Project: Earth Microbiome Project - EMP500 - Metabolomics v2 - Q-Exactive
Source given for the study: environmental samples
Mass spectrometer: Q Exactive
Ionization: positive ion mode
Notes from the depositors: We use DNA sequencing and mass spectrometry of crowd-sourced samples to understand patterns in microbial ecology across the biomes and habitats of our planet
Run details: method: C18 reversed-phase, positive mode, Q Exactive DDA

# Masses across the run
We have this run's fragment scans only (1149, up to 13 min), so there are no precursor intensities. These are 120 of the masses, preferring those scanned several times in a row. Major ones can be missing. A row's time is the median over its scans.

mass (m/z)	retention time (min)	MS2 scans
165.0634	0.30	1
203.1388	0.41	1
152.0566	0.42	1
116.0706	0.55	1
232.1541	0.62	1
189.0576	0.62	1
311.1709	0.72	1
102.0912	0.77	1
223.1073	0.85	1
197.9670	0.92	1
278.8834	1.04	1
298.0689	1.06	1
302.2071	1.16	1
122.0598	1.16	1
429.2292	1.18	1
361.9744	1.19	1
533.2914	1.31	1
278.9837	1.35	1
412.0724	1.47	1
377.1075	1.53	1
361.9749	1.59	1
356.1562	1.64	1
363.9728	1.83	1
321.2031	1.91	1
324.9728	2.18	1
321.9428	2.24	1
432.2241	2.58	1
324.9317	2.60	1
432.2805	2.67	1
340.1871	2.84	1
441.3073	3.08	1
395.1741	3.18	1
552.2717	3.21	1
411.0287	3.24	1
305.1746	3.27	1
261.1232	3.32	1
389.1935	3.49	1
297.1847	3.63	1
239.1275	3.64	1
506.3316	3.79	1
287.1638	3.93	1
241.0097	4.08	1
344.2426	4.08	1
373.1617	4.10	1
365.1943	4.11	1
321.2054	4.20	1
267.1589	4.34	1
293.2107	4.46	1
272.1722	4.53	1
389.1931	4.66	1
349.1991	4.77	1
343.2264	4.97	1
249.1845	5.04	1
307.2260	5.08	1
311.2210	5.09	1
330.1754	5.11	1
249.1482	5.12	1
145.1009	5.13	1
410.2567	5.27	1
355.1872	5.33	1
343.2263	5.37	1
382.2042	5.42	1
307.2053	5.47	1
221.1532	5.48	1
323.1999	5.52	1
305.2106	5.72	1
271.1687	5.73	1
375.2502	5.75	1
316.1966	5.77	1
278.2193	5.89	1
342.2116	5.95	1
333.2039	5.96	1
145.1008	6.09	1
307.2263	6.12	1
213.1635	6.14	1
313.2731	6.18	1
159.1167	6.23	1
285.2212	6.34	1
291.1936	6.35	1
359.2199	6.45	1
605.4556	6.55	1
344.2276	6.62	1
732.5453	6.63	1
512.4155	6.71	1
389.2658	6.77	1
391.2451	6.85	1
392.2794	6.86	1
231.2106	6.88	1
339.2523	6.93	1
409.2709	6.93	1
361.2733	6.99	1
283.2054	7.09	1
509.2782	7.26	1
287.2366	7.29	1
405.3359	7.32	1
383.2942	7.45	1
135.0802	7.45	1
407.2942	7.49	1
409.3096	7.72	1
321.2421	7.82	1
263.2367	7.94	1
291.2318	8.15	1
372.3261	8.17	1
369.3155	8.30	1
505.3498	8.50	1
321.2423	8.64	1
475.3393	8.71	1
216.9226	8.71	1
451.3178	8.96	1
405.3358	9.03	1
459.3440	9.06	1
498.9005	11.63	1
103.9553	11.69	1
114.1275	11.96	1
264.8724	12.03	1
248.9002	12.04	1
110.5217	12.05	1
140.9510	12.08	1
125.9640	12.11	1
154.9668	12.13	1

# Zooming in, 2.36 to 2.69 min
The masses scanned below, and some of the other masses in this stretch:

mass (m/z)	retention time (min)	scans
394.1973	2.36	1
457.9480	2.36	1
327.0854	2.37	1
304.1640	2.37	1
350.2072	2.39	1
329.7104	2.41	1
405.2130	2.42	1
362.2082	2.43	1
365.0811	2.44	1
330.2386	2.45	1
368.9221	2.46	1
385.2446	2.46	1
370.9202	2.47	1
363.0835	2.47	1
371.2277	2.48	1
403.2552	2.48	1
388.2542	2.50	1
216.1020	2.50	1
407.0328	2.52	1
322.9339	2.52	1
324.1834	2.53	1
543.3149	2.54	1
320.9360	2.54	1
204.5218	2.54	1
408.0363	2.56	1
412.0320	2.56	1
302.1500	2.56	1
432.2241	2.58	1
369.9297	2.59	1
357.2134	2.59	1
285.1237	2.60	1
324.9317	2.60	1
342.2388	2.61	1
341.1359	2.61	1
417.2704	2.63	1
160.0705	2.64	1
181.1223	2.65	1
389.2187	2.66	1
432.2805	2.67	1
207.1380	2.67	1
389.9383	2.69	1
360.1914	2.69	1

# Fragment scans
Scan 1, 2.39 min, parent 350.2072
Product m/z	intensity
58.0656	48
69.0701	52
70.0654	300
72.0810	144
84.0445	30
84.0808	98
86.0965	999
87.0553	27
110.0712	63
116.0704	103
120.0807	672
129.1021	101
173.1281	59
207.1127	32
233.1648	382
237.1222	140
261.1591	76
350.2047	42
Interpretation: Tentatively Phe-Ile-Ala, CCC(C)C(NC(=O)C(N)Cc1ccccc1)C(=O)NC(C)C(=O)O or a related isomer (C18H27N3O4, [M+H]+). Class: Polypeptides.
Annotated peaks: 58.0656 C3H8N+; 69.0701 C5H9+; 70.0654 C4H8N+; 72.0810 C4H10N+; 84.0808 C5H10N+; 86.0965 C5H12N+; 110.0712 C5H8N3+; 116.0704 C5H10NO2+; 120.0807 C8H10N+; 129.1021 C6H13N2O+; 173.1281 C8H17N2O2+; 233.1648 C14H21N2O+; 237.1222 C12H17N2O3+; 261.1591 C15H21N2O2+; 350.2047 precursor
Possible structures for C18H27N3O4 [M+H]+ (probability): Phe-Ile-Ala, CCC(C)C(NC(=O)C(N)Cc1ccccc1)C(=O)NC(C)C(=O)O 6%; Leu-Phe-Ala, CC(C)CC(N)C(=O)NC(Cc1ccccc1)C(=O)NC(C)C(=O)O 6%; Ile-Phe-Ala, CCC(C)C(N)C(=O)NC(Cc1ccccc1)C(=O)NC(C)C(=O)O 4%; Phe-Ala-Ile, CCC(C)C(NC(=O)C(C)NC(=O)C(N)Cc1ccccc1)C(=O)O 3%; not listed 81%

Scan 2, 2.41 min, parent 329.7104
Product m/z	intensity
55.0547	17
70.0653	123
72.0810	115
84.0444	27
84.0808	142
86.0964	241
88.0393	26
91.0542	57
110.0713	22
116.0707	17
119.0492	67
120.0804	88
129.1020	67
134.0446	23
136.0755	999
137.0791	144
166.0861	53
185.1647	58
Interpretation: Small ions: 129.1020 C6H13N2O+, 120.0804 C8H10N+, 91.0542 C7H7+, 86.0964 C5H12N+, 84.0808 C5H10N+, 72.0810 C4H10N+, 70.0653 C4H8N+. Commonly read as 86.0964 (leucine or isoleucine immonium), though other structures fit.

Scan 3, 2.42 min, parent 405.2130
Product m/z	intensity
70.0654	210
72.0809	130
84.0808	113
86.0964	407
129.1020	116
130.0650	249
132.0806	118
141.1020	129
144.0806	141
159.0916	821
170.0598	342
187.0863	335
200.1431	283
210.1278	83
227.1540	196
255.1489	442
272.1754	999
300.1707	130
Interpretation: Tentatively CCC(C)C(NC(=O)C(N)Cc1c[nH]c2ccccc12)C(=O)NC(CO)C(=O)O or a related isomer (C20H28N4O5, [M+H]+). Class: Polypeptides.
Annotated peaks: 70.0654 C4H8N+; 72.0809 C4H10N+; 84.0808 C5H10N+; 86.0964 C5H12N+; 129.1020 C6H13N2O+; 130.0650 C9H8N+; 132.0806 C9H10N+; 141.1020 C7H13N2O+; 144.0806 C10H10N+; 159.0916 C10H11N2+; 170.0598 C11H8NO+; 187.0863 C11H11N2O+; 200.1431 C14H18N+; 210.1278 C15H16N+; 227.1540 C15H19N2+; 255.1489 C16H19N2O+; 272.1754 C16H22N3O+; 300.1707 C17H22N3O2+
Possible structures for C20H28N4O5 [M+H]+ (probability): CCC(C)C(NC(=O)C(N)Cc1c[nH]c2ccccc12)C(=O)NC(CO)C(=O)O 15%; CC(C)CC(NC(=O)C(N)Cc1c[nH]c2ccccc12)C(=O)NC(CO)C(=O)O 5%; not listed 80%

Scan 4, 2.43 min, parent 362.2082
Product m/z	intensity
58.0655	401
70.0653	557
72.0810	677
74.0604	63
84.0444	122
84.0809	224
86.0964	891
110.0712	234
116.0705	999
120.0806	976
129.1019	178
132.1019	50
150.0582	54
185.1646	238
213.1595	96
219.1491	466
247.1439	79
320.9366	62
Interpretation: C19H28N3O4+; most likely C19H27N3O4 as [M+H]+. No structure assigned. This ion alone may not settle the call.
Annotated peaks: 58.0655 C3H8N+; 70.0653 C4H8N+; 72.0810 C4H10N+; 74.0604 C3H8NO+; 84.0444 C4H6NO+; 84.0809 C5H10N+; 86.0964 C5H12N+; 110.0712 C5H8N3+; 116.0705 C5H10NO2+; 120.0806 C8H10N+; 129.1019 C6H13N2O+; 132.1019 C6H14NO2+; 185.1646 C10H21N2O+; 213.1595 C11H21N2O2+; 219.1491 C13H19N2O+; 247.1439 C14H19N2O2+

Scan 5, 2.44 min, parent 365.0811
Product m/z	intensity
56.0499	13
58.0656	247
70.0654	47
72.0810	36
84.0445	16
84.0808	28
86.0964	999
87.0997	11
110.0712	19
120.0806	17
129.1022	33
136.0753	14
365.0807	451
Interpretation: Ranked ion formulas (unconfirmed): C18H19Cl2N2O2+ 0.53; C12H17N2O11+ 0.15. If right, neutral C18H18Cl2N2O2, [M+H]+. Assuming C18H19Cl2N2O2+: assigned ions: 86.0964 C5H12N+, 70.0654 C4H8N+, 58.0656 C3H8N+.

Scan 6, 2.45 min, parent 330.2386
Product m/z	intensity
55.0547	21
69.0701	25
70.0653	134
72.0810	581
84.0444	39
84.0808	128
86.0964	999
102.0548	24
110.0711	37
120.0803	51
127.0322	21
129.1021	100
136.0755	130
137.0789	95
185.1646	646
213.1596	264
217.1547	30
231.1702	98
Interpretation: C16H32N3O4+; most likely C16H31N3O4 as [M+H]+. No structure assigned.
Annotated peaks: 70.0653 C4H8N+; 72.0810 C4H10N+; 84.0808 C5H10N+; 86.0964 C5H12N+; 120.0803 C8H10N+; 129.1021 C6H13N2O+; 136.0755 C8H10NO+; 185.1646 C10H21N2O+; 213.1596 C11H21N2O2+; 231.1702 C11H23N2O3+
Possible structures for C16H31N3O4 [M+H]+ (probability): Leu-Val-Val, CC(C)CC(N)C(=O)NC(C(=O)NC(C(=O)O)C(C)C)C(C)C 11%; Ile-Val-Val, CCC(C)C(N)C(=O)NC(C(=O)NC(C(=O)O)C(C)C)C(C)C 5%; Val-Ile-Val, CCC(C)C(NC(=O)C(N)C(C)C)C(=O)NC(C(=O)O)C(C)C 5%; Val-Leu-Val, CC(C)CC(NC(=O)C(N)C(C)C)C(=O)NC(C(=O)O)C(C)C 3%; not listed 76%

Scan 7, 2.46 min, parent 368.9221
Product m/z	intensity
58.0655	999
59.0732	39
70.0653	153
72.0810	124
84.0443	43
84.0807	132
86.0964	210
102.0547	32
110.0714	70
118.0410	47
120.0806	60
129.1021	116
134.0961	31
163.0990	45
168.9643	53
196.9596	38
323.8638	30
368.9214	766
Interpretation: Small ions: 129.1021 C6H13N2O+, 120.0806 C8H10N+, 110.0714 C5H8N3+, 86.0964 C5H12N+, 84.0807 C5H10N+, 72.0810 C4H10N+, 70.0653 C4H8N+, 58.0655 C3H8N+. Commonly read as 86.0964 (leucine or isoleucine immonium), 70.0653 (proline immonium), though other structures fit.

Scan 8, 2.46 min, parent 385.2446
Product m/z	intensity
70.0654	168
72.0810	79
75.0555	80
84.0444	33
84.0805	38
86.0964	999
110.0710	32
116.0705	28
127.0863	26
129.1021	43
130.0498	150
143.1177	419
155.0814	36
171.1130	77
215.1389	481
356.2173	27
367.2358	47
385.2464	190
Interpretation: C18H33N4O5+; most likely C18H32N4O5 as [M+H]+. No structure assigned.
Annotated peaks: 70.0654 C4H8N+; 72.0810 C4H10N+; 75.0555 C2H7N2O+; 86.0964 C5H12N+; 129.1021 C6H13N2O+; 130.0498 C5H8NO3+; 143.1177 C7H15N2O+; 171.1130 C8H15N2O2+; 215.1389 C10H19N2O3+; 385.2464 precursor
Possible structures for C18H32N4O5 [M+H]+ (probability): CCC(C)C(NC(=O)CN)C(=O)N1CCCC1C(=O)NC(C(=O)O)C(C)C (in silico) 8%; CCC(C)C(NC(=O)CN)C(=O)NC(C(=O)N1CCCC1C(=O)O)C(C)C (in silico) 3%; not listed 89%

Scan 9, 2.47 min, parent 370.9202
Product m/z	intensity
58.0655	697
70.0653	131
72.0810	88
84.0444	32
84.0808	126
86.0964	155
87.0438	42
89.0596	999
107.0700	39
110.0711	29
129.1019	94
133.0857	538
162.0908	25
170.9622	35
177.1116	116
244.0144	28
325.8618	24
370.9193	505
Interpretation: Small ions: 133.0857 C6H13O3+, 129.1019 C6H13N2O+, 89.0596 C4H9O2+, 86.0964 C5H12N+, 84.0808 C5H10N+, 72.0810 C4H10N+, 70.0653 C4H8N+, 58.0655 C3H8N+. Commonly read as 133.0857 (polyethylene glycol unit), 89.0596 (polyethylene glycol unit), 86.0964 (leucine or isoleucine immonium), though other structures fit.

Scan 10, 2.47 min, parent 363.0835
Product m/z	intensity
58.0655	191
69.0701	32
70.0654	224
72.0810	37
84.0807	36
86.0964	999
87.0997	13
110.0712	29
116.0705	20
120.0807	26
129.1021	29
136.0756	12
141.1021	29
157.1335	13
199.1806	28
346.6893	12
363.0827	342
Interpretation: Small ions: 86.0964 C5H12N+, 70.0654 C4H8N+, 58.0655 C3H8N+. Commonly read as 86.0964 (leucine or isoleucine immonium), 70.0654 (proline immonium), though other structures fit.

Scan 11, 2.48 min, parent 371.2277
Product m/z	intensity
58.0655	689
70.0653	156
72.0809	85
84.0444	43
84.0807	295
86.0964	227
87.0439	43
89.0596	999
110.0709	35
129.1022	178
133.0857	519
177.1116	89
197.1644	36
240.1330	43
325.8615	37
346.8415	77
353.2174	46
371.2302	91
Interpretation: Ranked ion formulas (unconfirmed): C17H31N4O5+ 0.58. If right, neutral C17H30N4O5, [M+H]+. Assuming C17H31N4O5+: fragment formulas: 353.2174 C17H29N4O4+, 240.1330 C11H18N3O3+, 129.1022 C6H13N2O+, 87.0439 C4H7O2+, 86.0964 C5H12N+, 84.0807 C5H10N+, 84.0444 C4H6NO+, 72.0809 C4H10N+, 70.0653 C4H8N+, 58.0655 C3H8N+.

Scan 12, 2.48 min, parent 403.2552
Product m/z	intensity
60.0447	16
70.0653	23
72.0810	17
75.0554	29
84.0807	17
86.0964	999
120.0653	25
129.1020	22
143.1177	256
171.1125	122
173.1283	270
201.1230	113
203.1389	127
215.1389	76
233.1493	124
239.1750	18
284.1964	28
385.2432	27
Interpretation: C18H35N4O6+; most likely C18H34N4O6 as [M+H]+. No structure assigned. Class: Polypeptides.
Annotated peaks: 86.0964 C5H12N+; 143.1177 C7H15N2O+; 171.1125 C8H15N2O2+; 173.1283 C8H17N2O2+; 201.1230 C9H17N2O3+; 203.1389 C9H19N2O3+; 215.1389 C10H19N2O3+; 233.1493 C10H21N2O4+

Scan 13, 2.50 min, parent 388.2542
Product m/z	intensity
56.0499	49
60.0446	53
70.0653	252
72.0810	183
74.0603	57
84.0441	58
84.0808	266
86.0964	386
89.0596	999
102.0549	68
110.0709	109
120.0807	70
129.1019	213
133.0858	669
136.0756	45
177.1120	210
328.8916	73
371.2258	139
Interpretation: Composition C16H38NO9+; not identified further. Class: Organooxygen compounds.
Annotated peaks: 89.0596 C4H9O2+; 133.0858 C6H13O3+; 177.1120 C8H17O4+; 371.2258 C16H35O9+

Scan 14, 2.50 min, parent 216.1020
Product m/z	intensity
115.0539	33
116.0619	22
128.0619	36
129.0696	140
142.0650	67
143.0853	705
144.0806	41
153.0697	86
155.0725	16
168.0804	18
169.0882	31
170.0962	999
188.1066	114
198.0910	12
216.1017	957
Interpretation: C13H14NO2+; most likely C13H13NO2 as [M+H]+. No structure assigned.
Annotated peaks: 129.0696 C10H9+; 142.0650 C10H8N+; 143.0853 C11H11+; 144.0806 C10H10N+; 153.0697 C12H9+; 170.0962 C12H12N+; 188.1066 C12H14NO+; 216.1017 precursor

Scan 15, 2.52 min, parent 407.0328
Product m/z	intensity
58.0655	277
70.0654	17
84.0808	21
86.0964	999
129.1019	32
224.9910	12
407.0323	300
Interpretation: C15H25Br2N2O+; most likely C15H24Br2N2O as [M+H]+. No structure assigned.
Annotated peaks: 58.0655 C3H8N+; 86.0964 C5H12N+; 407.0323 precursor
Possible structures for C15H24Br2N2O [M+H]+ (probability): Aplysamine-1, CN(C)CCCOc1c(Br)cc(CCN(C)C)cc1Br 46%; not listed 54%

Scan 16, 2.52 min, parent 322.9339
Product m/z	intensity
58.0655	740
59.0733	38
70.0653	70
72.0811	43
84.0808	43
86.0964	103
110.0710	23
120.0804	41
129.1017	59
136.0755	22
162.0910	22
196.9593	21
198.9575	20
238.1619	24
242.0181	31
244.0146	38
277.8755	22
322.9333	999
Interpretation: Ranked ion formulas (unconfirmed): C10H10BrCl2N2O+ 0.15. Small ions: 120.0804 C8H10N+, 86.0964 C5H12N+, 84.0808 C5H10N+, 72.0811 C4H10N+, 70.0653 C4H8N+, 58.0655 C3H8N+.

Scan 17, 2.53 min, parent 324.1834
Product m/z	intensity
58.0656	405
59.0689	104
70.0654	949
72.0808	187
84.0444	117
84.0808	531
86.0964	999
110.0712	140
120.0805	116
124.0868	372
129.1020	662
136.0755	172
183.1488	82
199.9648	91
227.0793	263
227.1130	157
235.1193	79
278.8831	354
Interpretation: Ranked ion formulas (unconfirmed): C17H27ClN3O+ 0.37. Small ions: 136.0755 C8H10NO+, 129.1020 C6H13N2O+, 124.0868 C6H10N3+, 120.0805 C8H10N+, 110.0712 C5H8N3+, 86.0964 C5H12N+, 84.0808 C5H10N+, 84.0444 C4H6NO+, 72.0808 C4H10N+, 70.0654 C4H8N+, 58.0656 C3H8N+. Commonly read as 136.0755 (tyrosine immonium), 86.0964 (leucine or isoleucine immonium), 84.0808 (lysine or pipecolate immonium), though other structures fit.

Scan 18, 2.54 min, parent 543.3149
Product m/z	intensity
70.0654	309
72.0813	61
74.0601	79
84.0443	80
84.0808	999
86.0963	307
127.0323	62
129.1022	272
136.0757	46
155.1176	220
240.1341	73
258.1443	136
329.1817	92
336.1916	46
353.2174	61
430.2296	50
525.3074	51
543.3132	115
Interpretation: Tentative composition C24H43N6O8+. This spectrum alone may not be enough to confirm it.
Annotated peaks: 70.0654 C4H8N+; 72.0813 C4H10N+; 74.0601 C3H8NO+; 84.0443 C4H6NO+; 84.0808 C5H10N+; 86.0963 C5H12N+; 129.1022 C6H13N2O+; 136.0757 C8H10NO+; 155.1176 C8H15N2O+; 240.1341 C11H18N3O3+; 258.1443 C11H20N3O4+; 329.1817 C14H25N4O5+; 336.1916 C17H26N3O4+; 430.2296 C18H32N5O7+; 543.3132 precursor

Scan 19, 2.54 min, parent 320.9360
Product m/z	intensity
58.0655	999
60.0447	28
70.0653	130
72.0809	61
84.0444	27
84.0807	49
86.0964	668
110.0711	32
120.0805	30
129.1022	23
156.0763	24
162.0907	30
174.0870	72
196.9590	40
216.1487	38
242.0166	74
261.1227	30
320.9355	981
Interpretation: Small ions: 86.0964 C5H12N+, 72.0809 C4H10N+, 70.0653 C4H8N+, 58.0655 C3H8N+. Commonly read as 86.0964 (leucine or isoleucine immonium), though other structures fit.

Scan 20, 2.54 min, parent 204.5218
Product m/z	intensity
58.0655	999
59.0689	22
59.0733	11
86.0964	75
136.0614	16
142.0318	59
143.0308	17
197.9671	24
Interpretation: Unassigned.

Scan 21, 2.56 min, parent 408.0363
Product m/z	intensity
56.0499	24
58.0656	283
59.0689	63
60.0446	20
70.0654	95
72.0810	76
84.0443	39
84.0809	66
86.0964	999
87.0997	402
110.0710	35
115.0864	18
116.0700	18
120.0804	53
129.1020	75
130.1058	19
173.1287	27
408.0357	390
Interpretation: C15H25Br2N2O+; most likely C15H24Br2N2O as [M+H]+. No structure assigned. What was isolated is the M+1 isotope of that ion.

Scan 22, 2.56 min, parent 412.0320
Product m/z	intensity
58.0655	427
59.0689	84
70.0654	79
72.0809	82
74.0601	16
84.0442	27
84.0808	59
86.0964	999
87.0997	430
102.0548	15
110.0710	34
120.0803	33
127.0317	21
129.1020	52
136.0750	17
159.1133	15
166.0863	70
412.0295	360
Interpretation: Small ions: 166.0863 C9H12NO2+, 129.1020 C6H13N2O+, 86.0964 C5H12N+, 84.0808 C5H10N+, 72.0809 C4H10N+, 70.0654 C4H8N+, 58.0655 C3H8N+. Commonly read as 86.0964 (leucine or isoleucine immonium), though other structures fit.

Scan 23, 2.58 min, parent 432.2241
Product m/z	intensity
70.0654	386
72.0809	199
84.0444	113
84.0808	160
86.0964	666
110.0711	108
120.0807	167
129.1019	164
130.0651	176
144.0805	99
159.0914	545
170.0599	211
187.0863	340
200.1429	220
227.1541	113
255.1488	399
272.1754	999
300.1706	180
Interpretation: C21H30N5O5+; most likely C21H29N5O5 as [M+H]+. No structure assigned. Class: Polypeptides.
Annotated peaks: 70.0654 C4H8N+; 72.0809 C4H10N+; 84.0444 C4H6NO+; 84.0808 C5H10N+; 86.0964 C5H12N+; 110.0711 C5H8N3+; 120.0807 C8H10N+; 129.1019 C6H13N2O+; 130.0651 C9H8N+; 144.0805 C10H10N+; 159.0914 C10H11N2+; 170.0599 C11H8NO+; 187.0863 C11H11N2O+; 200.1429 C14H18N+; 227.1541 C15H19N2+; 255.1488 C16H19N2O+; 272.1754 C16H22N3O+; 300.1706 C17H22N3O2+

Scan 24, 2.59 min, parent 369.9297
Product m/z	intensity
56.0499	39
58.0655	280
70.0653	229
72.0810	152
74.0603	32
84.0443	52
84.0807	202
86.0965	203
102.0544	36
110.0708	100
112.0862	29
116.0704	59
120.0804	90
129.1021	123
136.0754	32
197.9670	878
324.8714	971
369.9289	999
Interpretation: Tentative composition C11H10Br2N5+. This ion alone may not settle the call.
Annotated peaks: 56.0499 C3H6N+; 58.0655 C3H8N+; 70.0653 C4H8N+; 110.0708 C5H8N3+; 120.0804 C8H10N+; 324.8714 C9H3Br2N4+; 369.9289 precursor

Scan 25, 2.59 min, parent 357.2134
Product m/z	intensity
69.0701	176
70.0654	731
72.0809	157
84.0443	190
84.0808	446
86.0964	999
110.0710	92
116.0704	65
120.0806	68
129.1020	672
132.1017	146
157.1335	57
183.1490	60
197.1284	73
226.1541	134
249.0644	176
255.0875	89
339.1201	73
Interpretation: C16H29N4O5+; most likely C16H28N4O5 as [M+H]+. No structure assigned.
Annotated peaks: 69.0701 C5H9+; 70.0654 C4H8N+; 72.0809 C4H10N+; 84.0443 C4H6NO+; 84.0808 C5H10N+; 86.0964 C5H12N+; 110.0710 C5H8N3+; 116.0704 C5H10NO2+; 120.0806 C8H10N+; 129.1020 C6H13N2O+; 132.1017 C6H14NO2+; 157.1335 C8H17N2O+; 183.1490 C10H19N2O+; 197.1284 C10H17N2O2+; 226.1541 C11H20N3O2+

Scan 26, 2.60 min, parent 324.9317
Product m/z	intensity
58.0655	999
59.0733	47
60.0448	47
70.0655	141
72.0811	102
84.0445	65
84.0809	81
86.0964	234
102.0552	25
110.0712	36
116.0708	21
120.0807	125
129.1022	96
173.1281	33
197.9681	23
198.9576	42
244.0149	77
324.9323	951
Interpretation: Small ions: 120.0807 C8H10N+, 86.0964 C5H12N+, 84.0809 C5H10N+, 84.0445 C4H6NO+, 72.0811 C4H10N+, 70.0655 C4H8N+, 58.0655 C3H8N+. Commonly read as 86.0964 (leucine or isoleucine immonium), though other structures fit.

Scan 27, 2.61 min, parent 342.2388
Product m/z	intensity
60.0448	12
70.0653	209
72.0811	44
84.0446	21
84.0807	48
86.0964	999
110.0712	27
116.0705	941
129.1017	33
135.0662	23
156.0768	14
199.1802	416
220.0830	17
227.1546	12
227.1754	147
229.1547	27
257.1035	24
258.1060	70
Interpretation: Tentatively Ile-Ile-Pro, CCC(C)C(N)C(=O)NC(C(=O)N1CCCC1C(=O)O)C(C)CC or a related isomer (C17H31N3O4, [M+H]+). Class: Carboxylic acids and derivatives.
Annotated peaks: 70.0653 C4H8N+; 72.0811 C4H10N+; 84.0807 C5H10N+; 86.0964 C5H12N+; 116.0705 C5H10NO2+; 199.1802 C11H23N2O+; 227.1754 C12H23N2O2+
Possible structures for C17H31N3O4 [M+H]+ (probability): Ile-Ile-Pro, CCC(C)C(N)C(=O)NC(C(=O)N1CCCC1C(=O)O)C(C)CC 25%; Ile-Leu-Pro, CCC(C)C(N)C(=O)NC(CC(C)C)C(=O)N1CCCC1C(=O)O 8%; Leu-Ile-Pro, CCC(C)C(NC(=O)C(N)CC(C)C)C(=O)N1CCCC1C(=O)O 5%; Leu-Leu-Pro, CC(C)CC(N)C(=O)NC(CC(C)C)C(=O)N1CCCC1C(=O)O 5%; not listed 57%

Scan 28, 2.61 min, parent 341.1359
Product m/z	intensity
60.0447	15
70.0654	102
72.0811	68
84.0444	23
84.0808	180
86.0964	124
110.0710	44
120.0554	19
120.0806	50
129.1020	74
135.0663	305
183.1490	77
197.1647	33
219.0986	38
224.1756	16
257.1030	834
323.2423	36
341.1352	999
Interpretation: Tentative composition C16H17N6O3+.
Annotated peaks: 70.0654 C4H8N+; 72.0811 C4H10N+; 84.0808 C5H10N+; 110.0710 C5H8N3+; 120.0806 C8H10N+; 135.0663 C6H7N4+; 219.0986 C9H11N6O+; 257.1030 C13H13N4O2+; 341.1352 precursor
Possible structures for C16H16N6O3 [M+H]+ (probability): clathridimine, CN1C(=N)NC(=Nc2nc(Cc3ccc4c(c3)OCO4)cn2C)C1=O 13%; Cc1noc(CNc2ncc(Cc3ccc4c(c3)OCO4)c(N)n2)n1 (in silico) 5%; not listed 82%

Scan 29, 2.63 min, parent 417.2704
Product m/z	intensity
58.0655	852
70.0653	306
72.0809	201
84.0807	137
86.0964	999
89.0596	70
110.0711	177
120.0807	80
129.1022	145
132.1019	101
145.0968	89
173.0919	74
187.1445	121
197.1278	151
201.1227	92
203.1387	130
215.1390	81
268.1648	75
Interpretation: C19H37N4O6+; most likely C19H36N4O6 as [M+H]+. No structure assigned.
Annotated peaks: 58.0655 C3H8N+; 70.0653 C4H8N+; 72.0809 C4H10N+; 84.0807 C5H10N+; 86.0964 C5H12N+; 89.0596 C4H9O2+; 110.0711 C5H8N3+; 120.0807 C8H10N+; 129.1022 C6H13N2O+; 132.1019 C6H14NO2+; 145.0968 C6H13N2O2+; 173.0919 C7H13N2O3+; 187.1445 C9H19N2O2+; 197.1278 C10H17N2O2+; 201.1227 C9H17N2O3+; 203.1387 C9H19N2O3+; 215.1390 C10H19N2O3+; 268.1648 C13H22N3O3+

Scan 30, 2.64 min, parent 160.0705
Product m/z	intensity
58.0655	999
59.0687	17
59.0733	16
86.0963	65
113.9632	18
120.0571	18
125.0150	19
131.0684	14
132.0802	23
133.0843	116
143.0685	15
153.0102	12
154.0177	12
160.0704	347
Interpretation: Small ions: 58.0655 C3H8N+.

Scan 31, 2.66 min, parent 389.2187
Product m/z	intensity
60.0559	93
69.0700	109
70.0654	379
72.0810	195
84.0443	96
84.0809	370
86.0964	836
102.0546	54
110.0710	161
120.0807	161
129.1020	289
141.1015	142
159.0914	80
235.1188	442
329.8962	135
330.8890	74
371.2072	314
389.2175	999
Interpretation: Tentative composition C20H29N4O4+. This ion alone may not settle the call.
Annotated peaks: 69.0700 C5H9+; 70.0654 C4H8N+; 72.0810 C4H10N+; 84.0443 C4H6NO+; 84.0809 C5H10N+; 86.0964 C5H12N+; 102.0546 C4H8NO2+; 110.0710 C5H8N3+; 120.0807 C8H10N+; 129.1020 C6H13N2O+; 141.1015 C7H13N2O+; 159.0914 C10H11N2+; 235.1188 C11H15N4O2+; 371.2072 C20H27N4O3+; 389.2175 precursor

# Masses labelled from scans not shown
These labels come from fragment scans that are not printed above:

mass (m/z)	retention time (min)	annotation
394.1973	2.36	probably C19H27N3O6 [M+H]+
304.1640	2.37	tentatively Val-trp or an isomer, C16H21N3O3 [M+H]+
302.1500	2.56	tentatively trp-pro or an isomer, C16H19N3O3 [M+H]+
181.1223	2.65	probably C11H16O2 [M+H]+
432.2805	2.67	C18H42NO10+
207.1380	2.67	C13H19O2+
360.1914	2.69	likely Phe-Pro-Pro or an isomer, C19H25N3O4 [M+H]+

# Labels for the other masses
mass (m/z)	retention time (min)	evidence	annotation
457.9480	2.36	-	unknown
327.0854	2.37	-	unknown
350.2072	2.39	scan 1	tentatively Phe-Ile-Ala or an isomer, C18H27N3O4 [M+H]+
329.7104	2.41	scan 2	unknown
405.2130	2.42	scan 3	tentatively CCC(C)C(NC(=O)C(N)Cc1c[nH]c2ccccc12)C(=O)NC(CO)C(=O)O or an isomer, C20H28N4O5 [M+H]+
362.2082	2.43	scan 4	probably C19H27N3O4 [M+H]+
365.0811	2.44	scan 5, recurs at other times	unknown (perhaps background, or a peak's tail)
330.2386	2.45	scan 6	probably C16H31N3O4 [M+H]+
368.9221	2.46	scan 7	unknown
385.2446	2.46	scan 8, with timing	probably [M+H-H2O]+ of the molecule that gives 403.2552 (C18H34N4O6)
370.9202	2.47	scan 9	unknown
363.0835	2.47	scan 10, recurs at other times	unknown (perhaps background, or a peak's tail)
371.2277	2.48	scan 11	unknown
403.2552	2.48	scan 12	probably C18H34N4O6 [M+H]+
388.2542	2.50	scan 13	C16H38NO9+
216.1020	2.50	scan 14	probably C13H13NO2 [M+H]+
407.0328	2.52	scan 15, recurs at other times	probably C15H24Br2N2O [M+H]+ (perhaps background, or a peak's tail)
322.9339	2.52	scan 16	unknown
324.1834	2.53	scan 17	unknown
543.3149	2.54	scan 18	tentatively C24H43N6O8+
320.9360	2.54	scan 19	unknown
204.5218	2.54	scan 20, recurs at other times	unknown (perhaps background, or a peak's tail)
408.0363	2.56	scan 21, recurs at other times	perhaps an isotope peak of C15H25Br2N2O+ (perhaps background, or a peak's tail)
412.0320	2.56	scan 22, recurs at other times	unknown (perhaps background, or a peak's tail)
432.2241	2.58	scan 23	probably C21H29N5O5 [M+H]+
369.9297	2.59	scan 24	tentatively C11H10Br2N5+
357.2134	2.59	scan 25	probably C16H28N4O5 [M+H]+
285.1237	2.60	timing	probably [M+H-NH3]+ of the molecule that gives 302.1500 (tentatively trp-pro or an isomer)
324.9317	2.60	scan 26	unknown
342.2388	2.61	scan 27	tentatively Ile-Ile-Pro or an isomer, C17H31N3O4 [M+H]+
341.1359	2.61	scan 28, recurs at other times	tentatively C16H17N6O3+ (perhaps background, or a peak's tail)
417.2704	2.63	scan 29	probably C19H36N4O6 [M+H]+
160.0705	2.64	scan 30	unknown
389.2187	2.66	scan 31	tentatively C20H29N4O4+
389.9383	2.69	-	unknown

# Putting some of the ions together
- At 2.48 min, 2 masses probably come from one molecule, C18H34N4O6: 403.2552 [M+H]+ and 385.2446 [M+H-H2O]+.
- At 2.56 min, 2 masses probably come from one molecule, tentatively trp-pro or an isomer (C16H19N3O3): 302.1500 [M+H]+ and 285.1237 [M+H-NH3]+.